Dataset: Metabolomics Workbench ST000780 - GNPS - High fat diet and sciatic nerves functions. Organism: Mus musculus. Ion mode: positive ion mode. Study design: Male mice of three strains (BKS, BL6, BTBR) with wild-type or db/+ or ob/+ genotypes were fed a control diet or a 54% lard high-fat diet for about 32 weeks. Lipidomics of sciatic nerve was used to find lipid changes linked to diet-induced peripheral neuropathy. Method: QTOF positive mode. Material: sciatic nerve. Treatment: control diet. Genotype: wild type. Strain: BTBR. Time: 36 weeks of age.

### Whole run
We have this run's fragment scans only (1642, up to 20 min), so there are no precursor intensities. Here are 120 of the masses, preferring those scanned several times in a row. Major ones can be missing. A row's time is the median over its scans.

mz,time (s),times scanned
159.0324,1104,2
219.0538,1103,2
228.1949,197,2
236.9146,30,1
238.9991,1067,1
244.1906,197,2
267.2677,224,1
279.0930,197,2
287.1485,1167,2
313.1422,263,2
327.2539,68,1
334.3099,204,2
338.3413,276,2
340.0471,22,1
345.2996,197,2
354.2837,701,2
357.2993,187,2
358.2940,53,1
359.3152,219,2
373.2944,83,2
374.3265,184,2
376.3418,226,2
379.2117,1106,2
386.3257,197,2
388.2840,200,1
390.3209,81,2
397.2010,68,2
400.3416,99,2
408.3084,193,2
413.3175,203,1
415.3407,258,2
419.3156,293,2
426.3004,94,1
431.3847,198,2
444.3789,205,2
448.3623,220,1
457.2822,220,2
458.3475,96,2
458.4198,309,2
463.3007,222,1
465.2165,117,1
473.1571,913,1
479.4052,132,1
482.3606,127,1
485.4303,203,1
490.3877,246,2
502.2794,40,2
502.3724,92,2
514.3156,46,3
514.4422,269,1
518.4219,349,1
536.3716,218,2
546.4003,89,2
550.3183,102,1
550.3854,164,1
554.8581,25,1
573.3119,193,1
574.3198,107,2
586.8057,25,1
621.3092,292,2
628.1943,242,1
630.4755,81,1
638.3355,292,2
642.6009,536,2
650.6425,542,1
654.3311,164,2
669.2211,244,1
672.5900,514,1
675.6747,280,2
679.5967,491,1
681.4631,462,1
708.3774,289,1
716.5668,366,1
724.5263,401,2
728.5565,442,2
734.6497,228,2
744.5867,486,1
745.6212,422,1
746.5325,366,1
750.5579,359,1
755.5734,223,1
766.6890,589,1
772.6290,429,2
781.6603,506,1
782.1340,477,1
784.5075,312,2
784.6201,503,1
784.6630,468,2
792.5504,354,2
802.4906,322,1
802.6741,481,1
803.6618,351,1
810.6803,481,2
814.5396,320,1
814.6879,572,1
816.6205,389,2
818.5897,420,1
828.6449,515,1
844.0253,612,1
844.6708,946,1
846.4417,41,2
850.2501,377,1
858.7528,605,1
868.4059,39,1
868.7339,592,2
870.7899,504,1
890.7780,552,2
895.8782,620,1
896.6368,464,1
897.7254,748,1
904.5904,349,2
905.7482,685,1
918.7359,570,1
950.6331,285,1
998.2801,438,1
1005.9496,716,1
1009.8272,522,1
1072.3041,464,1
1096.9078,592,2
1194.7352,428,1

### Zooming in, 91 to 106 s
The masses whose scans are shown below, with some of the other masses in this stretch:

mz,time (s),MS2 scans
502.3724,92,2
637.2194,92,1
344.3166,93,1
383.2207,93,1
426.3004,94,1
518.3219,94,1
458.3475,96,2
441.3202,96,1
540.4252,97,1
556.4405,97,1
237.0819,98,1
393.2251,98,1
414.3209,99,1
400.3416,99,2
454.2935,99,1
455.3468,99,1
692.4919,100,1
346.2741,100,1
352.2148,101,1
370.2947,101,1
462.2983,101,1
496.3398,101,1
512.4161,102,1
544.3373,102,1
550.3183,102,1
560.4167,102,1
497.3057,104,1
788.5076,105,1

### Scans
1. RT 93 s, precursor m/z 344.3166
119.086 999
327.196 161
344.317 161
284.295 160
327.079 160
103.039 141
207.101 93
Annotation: Ion formula probably C20H42NO3+.
Assigned peaks: 103.039 C4H7O3+; 119.086 C9H11+; 284.295 C18H38NO+ loss of C2H4O2; 344.317 C20H42NO3+ (precursor)

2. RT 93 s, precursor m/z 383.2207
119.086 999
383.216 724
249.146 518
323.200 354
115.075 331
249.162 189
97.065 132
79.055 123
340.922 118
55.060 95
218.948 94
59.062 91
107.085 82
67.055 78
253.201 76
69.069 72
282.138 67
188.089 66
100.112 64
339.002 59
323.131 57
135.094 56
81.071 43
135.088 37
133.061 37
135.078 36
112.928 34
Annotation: Ion formula probably C24H31O4+. This scan alone may not settle the call.
Assigned peaks: 67.055 C5H7+; 69.069 C5H9+; 79.055 C6H7+; 97.065 C6H9O+; 115.075 C6H11O2+; 119.086 C9H11+; 323.200 C22H27O2+ loss of C2H4O2

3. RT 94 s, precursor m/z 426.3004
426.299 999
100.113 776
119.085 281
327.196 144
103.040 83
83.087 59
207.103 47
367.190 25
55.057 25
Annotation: Ion formula probably C27H40NO3+.
Assigned peaks: 83.087 C6H11+; 100.113 C6H14N+; 103.040 C4H7O3+; 119.085 C9H11+; 207.103 C12H15O3+; 327.196 C21H27O3+ loss of C6H13N; 426.299 C27H40NO3+ (precursor)

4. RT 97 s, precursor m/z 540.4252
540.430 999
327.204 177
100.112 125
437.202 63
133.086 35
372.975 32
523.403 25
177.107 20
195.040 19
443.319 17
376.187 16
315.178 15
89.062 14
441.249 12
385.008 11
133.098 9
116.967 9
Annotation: Ion formula probably C31H58NO6+. This spectrum alone may not be enough to confirm it.
Assigned peaks: 100.112 C6H14N+; 327.204 C17H29NO5+•; 523.403 C31H55O6+ loss of NH3; 540.430 C31H58NO6+ (precursor)

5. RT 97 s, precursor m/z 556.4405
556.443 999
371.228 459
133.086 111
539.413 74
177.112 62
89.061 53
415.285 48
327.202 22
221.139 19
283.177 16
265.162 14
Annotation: [M+NH4]+ of C28H58O9; probably Octaethylene glycol monododecyl ether, CCCCCCCCCCCCOCCOCCOCCOCCOCCOCCOCCOCCO or a near isomer. Likely class: Organooxygen compounds.
Assigned peaks: 89.061 C4H9O2+; 133.086 C6H13O3+; 177.112 C8H17O4+; 221.139 C10H21O5+; 327.202 C14H31O8+; 371.228 C16H35O9+; 539.413 C28H59O9+ loss of NH3; 556.443 C28H62NO9+ (precursor)

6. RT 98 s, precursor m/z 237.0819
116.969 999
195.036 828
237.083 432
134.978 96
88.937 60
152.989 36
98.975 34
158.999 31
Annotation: Reads as inorganic or metal-containing ion.

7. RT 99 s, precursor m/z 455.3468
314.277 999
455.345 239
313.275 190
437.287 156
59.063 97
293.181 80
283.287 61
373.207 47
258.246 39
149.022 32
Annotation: The ion is C25H47N2O5+. Another ion of the same compound would help confirm this.

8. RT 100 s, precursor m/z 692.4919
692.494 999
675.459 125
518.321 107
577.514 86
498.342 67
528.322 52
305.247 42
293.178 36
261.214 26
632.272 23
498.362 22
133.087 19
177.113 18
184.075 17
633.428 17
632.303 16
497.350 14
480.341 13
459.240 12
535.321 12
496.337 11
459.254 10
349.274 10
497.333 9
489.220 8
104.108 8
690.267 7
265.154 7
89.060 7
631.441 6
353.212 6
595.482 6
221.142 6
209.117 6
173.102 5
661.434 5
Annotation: Small ions: 133.087 C6H13O3+, 104.108 C5H14NO+, 89.060 C4H9O2+. Commonly read as 133.087 (polyethylene glycol unit), though other structures fit. Formula: undetermined. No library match.

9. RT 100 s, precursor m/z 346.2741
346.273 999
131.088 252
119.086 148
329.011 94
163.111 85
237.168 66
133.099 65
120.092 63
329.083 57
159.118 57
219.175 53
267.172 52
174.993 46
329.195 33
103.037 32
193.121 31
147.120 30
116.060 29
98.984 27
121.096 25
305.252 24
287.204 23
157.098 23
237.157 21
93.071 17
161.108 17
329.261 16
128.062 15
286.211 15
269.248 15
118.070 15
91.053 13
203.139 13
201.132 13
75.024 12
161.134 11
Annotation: The ion is C22H36NO2+. This scan alone may not settle the call.

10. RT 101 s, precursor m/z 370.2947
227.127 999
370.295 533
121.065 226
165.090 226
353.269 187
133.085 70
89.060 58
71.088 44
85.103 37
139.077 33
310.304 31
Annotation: Likely formula C21H36O4 ([M+NH4]+, ion C21H40NO4+).
Assigned peaks: 121.065 C8H9O+; 227.127 C12H19O4+; 353.269 C21H37O4+ loss of NH3; 370.295 C21H40NO4+ (precursor)
Ranked candidates for C21H36O4 [M+NH4]+: CCCCCCC(C)(C)c1ccc(OCCOCCOCCO)cc1 0.43; 2-[2-[2-(4-nonylphenoxy)ethoxy]ethoxy]ethanol, CCCCCCCCCc1ccc(OCCOCCOCCO)cc1 0.03; other 0.54

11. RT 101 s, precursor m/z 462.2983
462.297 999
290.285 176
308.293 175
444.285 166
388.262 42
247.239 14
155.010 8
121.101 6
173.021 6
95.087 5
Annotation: Ion formula probably C23H45NO6P+. Another ion of the same compound would help confirm this.

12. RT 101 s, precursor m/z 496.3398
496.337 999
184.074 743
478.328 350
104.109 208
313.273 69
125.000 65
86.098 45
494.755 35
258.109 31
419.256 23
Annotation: lysophosphatidylcholine; LPC 16:0; C24H50NO7P; [M+H]+.
Assigned peaks: 125.000 C2H6O4P+; 184.074 C5H15NO4P+; 258.109 C8H21NO6P+; 313.273 C19H37O3+; 478.328 C24H49NO6P+ loss of H2O; 496.337 C24H51NO7P+ (precursor)

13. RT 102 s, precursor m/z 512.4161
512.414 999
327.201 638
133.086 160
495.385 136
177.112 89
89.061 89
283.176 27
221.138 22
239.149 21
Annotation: Likely formula C26H54O8 ([M+NH4]+, ion C26H58NO8+). Likely class: Organooxygen compounds.
Assigned peaks: 89.061 C4H9O2+; 133.086 C6H13O3+; 177.112 C8H17O4+; 283.176 C12H27O7+; 327.201 C14H31O8+; 512.414 C26H58NO8+ (precursor)
Ranked candidates for C26H54O8 [M+NH4]+: Dodecylheptaglycol, CCCCCCCCCCCCOCCOCCOCCOCCOCCOCCOCCO 0.18; CCCCCCCCCCC(C)OCCOCCOCCOCCOCCOCCOCCO (in silico) 0.07; CCCCCCCC(CCCC)OCCOCCOCCOCCOCCOCCOCCO 0.06; other 0.69

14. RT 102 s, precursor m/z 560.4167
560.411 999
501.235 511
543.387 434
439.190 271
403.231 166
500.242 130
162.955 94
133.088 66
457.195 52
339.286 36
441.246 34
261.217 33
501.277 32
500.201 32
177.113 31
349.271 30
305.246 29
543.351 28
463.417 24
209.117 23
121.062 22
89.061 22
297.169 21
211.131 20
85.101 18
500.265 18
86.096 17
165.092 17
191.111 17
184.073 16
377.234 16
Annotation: The ion is C30H58NO8+. This scan alone may not settle the call.

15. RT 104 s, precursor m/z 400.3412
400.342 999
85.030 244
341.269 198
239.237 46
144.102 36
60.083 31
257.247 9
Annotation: The ion is C23H46NO4+. Likely class: Fatty Acyls.
Assigned peaks: 144.102 C7H14NO2+; 239.237 C16H31O+; 341.269 C20H37O4+ loss of C3H9N; 400.342 C23H46NO4+ (precursor)

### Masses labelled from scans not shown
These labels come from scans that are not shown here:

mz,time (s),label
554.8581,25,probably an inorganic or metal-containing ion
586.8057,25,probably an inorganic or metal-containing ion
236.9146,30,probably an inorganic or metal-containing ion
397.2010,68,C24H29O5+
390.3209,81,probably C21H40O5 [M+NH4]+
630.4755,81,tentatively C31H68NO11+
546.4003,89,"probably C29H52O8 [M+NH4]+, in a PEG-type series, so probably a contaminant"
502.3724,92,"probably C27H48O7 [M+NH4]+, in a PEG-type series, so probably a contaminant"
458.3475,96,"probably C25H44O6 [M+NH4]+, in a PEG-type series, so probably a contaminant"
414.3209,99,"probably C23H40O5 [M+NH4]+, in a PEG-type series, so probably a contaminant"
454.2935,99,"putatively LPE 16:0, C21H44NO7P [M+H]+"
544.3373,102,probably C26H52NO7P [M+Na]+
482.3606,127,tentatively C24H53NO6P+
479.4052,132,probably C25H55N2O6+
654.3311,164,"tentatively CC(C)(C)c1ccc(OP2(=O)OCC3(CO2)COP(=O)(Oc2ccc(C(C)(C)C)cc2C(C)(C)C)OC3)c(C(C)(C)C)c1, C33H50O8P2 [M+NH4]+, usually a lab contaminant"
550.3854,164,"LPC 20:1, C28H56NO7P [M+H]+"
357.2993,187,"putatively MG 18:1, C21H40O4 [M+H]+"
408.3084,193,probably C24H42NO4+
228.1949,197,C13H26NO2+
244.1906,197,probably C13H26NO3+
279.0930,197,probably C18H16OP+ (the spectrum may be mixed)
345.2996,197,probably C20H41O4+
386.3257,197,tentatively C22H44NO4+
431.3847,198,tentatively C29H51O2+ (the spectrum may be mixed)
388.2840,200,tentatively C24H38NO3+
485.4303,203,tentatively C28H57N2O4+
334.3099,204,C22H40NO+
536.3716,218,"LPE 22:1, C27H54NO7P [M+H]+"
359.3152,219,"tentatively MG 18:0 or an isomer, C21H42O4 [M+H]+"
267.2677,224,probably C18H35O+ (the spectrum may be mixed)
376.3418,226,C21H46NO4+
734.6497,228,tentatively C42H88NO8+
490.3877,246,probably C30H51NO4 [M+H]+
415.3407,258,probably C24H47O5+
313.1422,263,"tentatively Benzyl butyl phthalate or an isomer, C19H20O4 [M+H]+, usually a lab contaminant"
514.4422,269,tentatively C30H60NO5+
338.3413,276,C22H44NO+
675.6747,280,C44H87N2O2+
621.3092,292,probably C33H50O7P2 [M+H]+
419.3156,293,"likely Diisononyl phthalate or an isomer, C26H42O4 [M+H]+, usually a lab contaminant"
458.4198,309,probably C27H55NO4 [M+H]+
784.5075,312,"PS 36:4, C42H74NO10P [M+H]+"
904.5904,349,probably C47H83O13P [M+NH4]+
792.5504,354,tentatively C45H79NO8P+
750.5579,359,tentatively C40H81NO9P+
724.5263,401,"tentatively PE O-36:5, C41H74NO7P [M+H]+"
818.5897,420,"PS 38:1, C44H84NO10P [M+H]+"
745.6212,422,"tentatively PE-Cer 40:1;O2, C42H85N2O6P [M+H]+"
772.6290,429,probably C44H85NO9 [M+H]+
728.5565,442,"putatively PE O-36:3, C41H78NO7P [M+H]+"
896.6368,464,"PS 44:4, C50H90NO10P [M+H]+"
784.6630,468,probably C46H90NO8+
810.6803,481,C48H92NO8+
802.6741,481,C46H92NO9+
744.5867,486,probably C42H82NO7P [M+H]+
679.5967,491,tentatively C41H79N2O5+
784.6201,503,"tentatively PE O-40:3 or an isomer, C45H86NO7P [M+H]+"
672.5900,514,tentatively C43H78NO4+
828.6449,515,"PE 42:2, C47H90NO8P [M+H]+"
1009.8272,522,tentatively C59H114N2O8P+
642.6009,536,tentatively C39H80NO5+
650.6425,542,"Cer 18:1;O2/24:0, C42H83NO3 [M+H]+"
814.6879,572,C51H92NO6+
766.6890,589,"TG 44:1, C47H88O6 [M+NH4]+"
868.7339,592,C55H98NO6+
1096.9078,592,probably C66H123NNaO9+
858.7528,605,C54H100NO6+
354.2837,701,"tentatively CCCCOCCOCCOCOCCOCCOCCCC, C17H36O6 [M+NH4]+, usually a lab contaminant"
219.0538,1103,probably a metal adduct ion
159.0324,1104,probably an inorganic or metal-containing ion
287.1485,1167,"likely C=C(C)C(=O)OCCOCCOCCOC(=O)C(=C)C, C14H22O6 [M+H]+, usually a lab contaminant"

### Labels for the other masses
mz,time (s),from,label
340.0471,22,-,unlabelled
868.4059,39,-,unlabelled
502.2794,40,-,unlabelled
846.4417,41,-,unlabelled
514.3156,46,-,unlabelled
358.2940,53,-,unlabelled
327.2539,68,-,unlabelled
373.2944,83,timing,probably [M+H]+ of the molecule that gives 390.3209 (C21H40O5)
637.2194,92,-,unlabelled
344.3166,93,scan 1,tentatively C20H42NO3+
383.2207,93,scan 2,tentatively C24H31O4+
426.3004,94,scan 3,tentatively C27H40NO3+
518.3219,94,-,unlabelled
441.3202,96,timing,"probably [M+H]+ of the molecule that gives 458.3475 (C25H44O6), in a PEG-type series, so probably a contaminant"
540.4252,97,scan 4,tentatively C31H58NO6+
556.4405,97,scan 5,"likely Octaethylene glycol monododecyl ether or an isomer, C28H58O9 [M+NH4]+, usually a lab contaminant"
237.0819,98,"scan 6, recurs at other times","probably an inorganic or metal-containing ion (perhaps background, or a peak's tail)"
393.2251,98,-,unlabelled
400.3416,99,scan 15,C23H46NO4+
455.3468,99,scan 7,probably C25H47N2O5+
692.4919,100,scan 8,unlabelled
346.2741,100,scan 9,probably C22H36NO2+
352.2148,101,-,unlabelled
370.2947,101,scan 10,"probably C21H36O4 [M+NH4]+, in a PEG-type series, so probably a contaminant"
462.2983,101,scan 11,tentatively C23H45NO6P+
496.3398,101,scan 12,"LPC 16:0, C24H50NO7P [M+H]+"
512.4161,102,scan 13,"probably C26H54O8 [M+NH4]+, in a PEG-type series, so probably a contaminant"
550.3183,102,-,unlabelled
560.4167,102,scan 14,probably C30H58NO8+
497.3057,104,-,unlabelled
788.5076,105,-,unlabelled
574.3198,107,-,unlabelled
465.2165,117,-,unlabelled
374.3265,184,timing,probably [M+NH4]+ of the molecule that gives 357.2993 (putatively MG 18:1)
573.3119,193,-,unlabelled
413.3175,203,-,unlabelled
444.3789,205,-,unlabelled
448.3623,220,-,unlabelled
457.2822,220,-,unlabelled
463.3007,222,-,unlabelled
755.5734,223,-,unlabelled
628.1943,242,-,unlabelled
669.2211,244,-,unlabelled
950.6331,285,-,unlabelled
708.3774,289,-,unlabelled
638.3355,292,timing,probably [M+NH4]+ of the molecule that gives 621.3092 (C33H50O7P2)
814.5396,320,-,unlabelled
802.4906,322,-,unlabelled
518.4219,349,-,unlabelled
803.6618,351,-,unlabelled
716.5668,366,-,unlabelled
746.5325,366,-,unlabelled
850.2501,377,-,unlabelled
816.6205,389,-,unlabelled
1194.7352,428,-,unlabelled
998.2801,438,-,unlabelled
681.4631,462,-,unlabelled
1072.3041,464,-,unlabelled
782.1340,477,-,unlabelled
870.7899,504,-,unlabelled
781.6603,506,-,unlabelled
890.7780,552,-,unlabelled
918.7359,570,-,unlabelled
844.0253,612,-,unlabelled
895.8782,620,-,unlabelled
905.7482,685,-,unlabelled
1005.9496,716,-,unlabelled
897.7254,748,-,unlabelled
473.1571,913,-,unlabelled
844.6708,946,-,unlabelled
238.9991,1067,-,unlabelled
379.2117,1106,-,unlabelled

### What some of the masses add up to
- At 81 s, 2 masses probably come from one molecule, C21H40O5: 390.3209 [M+NH4]+ and 373.2944 [M+H]+.
- At 96 s, 2 masses probably come from one molecule, C25H44O6, in a PEG-type series, so probably a contaminant: 458.3475 [M+NH4]+ and 441.3202 [M+H]+.
- At 187 s, 2 masses probably come from one molecule, putatively MG 18:1 (C21H40O4): 357.2993 [M+H]+ and 374.3265 [M+NH4]+.
- At 292 s, 2 masses probably come from one molecule, C33H50O7P2: 621.3092 [M+H]+ and 638.3355 [M+NH4]+.